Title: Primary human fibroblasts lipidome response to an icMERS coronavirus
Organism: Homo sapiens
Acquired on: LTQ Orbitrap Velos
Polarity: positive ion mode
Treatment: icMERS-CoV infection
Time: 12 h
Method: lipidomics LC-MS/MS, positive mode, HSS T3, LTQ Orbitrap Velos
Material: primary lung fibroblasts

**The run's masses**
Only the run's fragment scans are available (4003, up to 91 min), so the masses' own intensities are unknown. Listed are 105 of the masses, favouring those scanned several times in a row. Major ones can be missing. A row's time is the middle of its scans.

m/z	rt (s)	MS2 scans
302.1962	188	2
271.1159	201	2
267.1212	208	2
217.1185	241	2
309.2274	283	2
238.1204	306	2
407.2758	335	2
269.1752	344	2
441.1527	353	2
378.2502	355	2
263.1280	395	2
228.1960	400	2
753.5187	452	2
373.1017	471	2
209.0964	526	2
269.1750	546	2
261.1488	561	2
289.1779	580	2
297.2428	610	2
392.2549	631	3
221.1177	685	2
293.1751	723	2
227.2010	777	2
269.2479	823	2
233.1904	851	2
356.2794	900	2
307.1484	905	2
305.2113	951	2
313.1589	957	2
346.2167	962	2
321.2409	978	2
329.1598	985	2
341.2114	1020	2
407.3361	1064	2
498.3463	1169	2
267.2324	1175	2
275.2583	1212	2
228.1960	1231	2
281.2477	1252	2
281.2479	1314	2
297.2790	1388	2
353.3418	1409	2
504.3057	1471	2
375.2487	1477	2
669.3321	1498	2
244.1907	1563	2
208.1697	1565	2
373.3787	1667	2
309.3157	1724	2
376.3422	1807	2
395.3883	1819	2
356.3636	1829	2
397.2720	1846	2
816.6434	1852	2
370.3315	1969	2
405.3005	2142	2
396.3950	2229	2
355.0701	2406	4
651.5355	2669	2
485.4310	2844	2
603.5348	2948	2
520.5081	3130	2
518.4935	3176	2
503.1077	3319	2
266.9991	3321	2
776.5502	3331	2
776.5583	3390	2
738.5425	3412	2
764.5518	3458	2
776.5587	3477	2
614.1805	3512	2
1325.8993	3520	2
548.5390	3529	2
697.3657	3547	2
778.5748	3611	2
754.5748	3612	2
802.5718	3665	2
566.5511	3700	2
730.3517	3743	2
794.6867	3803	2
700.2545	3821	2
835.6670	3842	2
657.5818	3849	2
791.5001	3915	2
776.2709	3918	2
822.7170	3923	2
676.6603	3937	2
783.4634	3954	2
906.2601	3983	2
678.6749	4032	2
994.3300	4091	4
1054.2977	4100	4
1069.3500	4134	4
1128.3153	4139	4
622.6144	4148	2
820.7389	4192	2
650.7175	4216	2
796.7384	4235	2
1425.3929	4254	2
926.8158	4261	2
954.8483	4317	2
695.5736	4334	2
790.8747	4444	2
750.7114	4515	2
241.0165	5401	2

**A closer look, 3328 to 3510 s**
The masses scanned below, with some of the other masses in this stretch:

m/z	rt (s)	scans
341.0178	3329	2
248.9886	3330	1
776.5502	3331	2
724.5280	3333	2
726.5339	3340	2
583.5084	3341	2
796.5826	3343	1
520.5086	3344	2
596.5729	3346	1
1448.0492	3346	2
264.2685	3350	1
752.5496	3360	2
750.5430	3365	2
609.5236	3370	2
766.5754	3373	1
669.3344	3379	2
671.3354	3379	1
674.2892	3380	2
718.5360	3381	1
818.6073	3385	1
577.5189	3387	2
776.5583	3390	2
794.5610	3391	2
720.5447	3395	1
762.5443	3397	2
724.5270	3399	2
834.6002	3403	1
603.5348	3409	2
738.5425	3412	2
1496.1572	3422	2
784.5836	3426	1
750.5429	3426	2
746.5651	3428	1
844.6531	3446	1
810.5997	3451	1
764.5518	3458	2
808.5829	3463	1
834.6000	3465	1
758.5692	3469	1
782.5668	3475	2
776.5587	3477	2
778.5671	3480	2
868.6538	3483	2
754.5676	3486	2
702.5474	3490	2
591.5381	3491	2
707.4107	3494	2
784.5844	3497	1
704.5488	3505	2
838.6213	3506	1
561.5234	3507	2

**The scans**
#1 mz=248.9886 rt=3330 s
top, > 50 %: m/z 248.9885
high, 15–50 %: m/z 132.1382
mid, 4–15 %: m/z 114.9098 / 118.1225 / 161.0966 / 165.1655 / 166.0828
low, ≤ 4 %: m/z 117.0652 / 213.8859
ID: No confident formula. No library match.

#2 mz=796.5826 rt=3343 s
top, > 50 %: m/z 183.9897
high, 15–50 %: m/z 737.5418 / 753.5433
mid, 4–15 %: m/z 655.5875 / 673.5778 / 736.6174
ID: Tentative composition C45H83NO8P+. A better scan would help confirm this. Much of the strong signal is not assigned to this ion.

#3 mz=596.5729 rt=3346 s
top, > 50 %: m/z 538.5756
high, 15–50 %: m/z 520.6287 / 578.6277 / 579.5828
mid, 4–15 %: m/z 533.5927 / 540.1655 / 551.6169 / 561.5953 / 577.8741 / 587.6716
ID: Reads as inorganic or metal-containing ion.

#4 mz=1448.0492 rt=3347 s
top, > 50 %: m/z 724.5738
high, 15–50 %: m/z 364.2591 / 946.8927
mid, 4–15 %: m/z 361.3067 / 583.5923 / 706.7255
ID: Composition C82H149N2O14P2+; not identified further. This ion alone may not settle the call. Much of the strong signal is not assigned to this ion.

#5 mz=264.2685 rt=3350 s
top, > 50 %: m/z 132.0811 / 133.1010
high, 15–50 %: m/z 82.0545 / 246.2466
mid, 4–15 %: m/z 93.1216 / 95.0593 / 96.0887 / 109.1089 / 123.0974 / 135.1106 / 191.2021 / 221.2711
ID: Tentative composition C18H34N+.

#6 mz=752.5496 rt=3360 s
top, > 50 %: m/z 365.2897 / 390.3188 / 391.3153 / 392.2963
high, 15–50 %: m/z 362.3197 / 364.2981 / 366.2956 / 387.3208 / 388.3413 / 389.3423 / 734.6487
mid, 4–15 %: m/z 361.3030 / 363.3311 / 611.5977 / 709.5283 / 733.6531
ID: Tentative composition C43H77NO7P+. What was isolated is the M+2 isotope of that ion.

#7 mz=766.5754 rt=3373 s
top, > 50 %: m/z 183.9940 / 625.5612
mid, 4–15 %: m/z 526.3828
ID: Tentative composition C44H81NO7P+.

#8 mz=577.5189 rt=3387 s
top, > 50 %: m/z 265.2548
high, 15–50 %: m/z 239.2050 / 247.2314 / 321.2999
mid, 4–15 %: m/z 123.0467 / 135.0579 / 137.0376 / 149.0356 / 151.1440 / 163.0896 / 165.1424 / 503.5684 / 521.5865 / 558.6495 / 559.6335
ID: Tentative composition C37H69O4+. A better scan would help confirm this.

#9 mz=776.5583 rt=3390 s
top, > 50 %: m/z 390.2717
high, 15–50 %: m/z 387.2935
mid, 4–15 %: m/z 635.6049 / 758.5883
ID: Composition C45H79NO7P+; not identified further. A better scan would help confirm this.

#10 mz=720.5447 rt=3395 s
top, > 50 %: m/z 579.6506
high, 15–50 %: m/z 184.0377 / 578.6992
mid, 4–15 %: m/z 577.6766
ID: Tentative composition C39H77NO8P+. What was isolated is the M+2 isotope of that ion.

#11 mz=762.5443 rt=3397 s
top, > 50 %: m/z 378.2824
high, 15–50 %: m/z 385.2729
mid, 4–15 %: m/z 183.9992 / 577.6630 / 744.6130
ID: Tentative composition C44H77NO7P+.

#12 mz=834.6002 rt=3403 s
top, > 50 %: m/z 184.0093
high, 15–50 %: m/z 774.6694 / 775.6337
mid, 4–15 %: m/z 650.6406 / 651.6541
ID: Tentative composition C48H85NO8P+.

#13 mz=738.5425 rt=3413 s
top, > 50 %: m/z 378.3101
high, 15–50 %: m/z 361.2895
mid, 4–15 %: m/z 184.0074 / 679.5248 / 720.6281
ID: Tentative composition C42H77NO7P+. A better scan would help confirm this.

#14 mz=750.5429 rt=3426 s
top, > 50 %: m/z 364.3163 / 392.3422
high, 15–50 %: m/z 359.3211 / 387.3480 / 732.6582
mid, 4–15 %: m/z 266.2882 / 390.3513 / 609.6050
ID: Composition C43H77NO7P+; not identified further. A better scan would help confirm this.

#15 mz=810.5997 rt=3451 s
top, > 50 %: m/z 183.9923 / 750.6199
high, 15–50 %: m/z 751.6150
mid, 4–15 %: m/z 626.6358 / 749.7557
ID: Tentative composition C46H85NO8P+.

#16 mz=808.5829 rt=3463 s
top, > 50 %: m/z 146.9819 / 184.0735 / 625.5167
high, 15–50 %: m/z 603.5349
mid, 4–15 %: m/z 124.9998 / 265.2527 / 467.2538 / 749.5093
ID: Tentative composition C44H84NNaO8P+. A better scan would help confirm this.
Assigned peaks: 749.5093: C41H75NaO8P+ (loss of C3H9N); 467.2538: C23H41NaO6P+; 265.2527: C18H33O+; 146.9819: C2H5NaO4P+

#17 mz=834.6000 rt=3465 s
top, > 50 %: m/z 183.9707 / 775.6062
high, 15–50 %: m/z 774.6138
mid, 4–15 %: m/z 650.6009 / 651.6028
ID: Tentative composition C48H85NO8P+. A better scan would help confirm this. Much of the strong signal is not assigned to this ion.

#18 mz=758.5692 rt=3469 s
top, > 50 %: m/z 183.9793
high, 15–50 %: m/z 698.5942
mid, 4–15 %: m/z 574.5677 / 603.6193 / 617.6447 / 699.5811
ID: Probably PC 34:2, C42H80NO8P, as [M+H]+.

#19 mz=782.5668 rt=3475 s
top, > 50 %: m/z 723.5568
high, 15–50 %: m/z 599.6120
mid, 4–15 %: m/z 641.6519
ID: A weak lead: PC 34:1, C42H82NO8P, [M+Na]+.
Assigned peaks: 599.6120: C40H80NaO+

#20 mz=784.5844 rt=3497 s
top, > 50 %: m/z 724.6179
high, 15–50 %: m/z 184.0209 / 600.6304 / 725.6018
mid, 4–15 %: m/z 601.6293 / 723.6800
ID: Tentative composition C44H83NO8P+. Much of the strong signal is not assigned to this ion.

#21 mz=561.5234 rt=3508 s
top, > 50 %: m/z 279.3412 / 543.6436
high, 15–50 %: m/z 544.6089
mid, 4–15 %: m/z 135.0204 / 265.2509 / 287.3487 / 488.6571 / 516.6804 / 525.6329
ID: Tentative composition C37H69O3+. A better scan would help confirm this. Much of the strong signal is not assigned to this ion.

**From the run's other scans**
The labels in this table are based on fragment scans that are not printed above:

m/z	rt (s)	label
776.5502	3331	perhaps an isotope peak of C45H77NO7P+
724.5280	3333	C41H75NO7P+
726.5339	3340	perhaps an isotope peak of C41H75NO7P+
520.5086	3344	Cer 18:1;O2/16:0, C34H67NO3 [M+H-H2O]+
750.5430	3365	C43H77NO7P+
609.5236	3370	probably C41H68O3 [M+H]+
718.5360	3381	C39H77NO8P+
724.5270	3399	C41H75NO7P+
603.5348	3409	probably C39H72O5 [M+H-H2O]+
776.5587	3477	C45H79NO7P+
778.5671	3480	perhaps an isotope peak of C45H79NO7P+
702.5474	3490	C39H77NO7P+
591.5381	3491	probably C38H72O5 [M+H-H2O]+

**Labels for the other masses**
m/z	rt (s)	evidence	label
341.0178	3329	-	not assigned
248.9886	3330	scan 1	not assigned
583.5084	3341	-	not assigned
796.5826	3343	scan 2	tentatively C45H83NO8P+ (the spectrum may be mixed)
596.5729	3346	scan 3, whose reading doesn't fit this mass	not assigned
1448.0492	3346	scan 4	probably C82H149N2O14P2+ (the spectrum may be mixed)
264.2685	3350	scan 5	tentatively C18H34N+
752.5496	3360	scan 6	perhaps an isotope peak of C43H77NO7P+
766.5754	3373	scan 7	tentatively C44H81NO7P+
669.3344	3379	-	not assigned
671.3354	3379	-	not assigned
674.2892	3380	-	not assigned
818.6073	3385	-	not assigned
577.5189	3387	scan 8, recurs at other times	tentatively C37H69O4+ (perhaps background, or a peak's tail)
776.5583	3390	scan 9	probably C45H79NO7P+
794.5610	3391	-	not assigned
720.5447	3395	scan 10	perhaps an isotope peak of C39H77NO8P+
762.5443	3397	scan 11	tentatively C44H77NO7P+
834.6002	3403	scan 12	tentatively C48H85NO8P+
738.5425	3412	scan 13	tentatively C42H77NO7P+
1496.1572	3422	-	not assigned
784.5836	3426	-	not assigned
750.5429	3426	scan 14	probably C43H77NO7P+
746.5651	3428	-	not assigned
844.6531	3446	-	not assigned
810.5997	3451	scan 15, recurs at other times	tentatively C46H85NO8P+ (perhaps background, or a peak's tail)
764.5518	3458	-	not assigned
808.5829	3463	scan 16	tentatively C44H84NNaO8P+
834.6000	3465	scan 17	tentatively C48H85NO8P+ (the spectrum may be mixed)
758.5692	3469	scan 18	likely PC 34:2, C42H80NO8P [M+H]+
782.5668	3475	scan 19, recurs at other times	tentatively PC 34:1, C42H82NO8P [M+Na]+ (perhaps background, or a peak's tail)
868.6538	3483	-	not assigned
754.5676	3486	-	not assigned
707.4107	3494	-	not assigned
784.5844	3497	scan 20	tentatively C44H83NO8P+ (the spectrum may be mixed)
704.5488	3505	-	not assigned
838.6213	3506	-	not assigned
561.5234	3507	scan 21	tentatively C37H69O3+ (the spectrum may be mixed)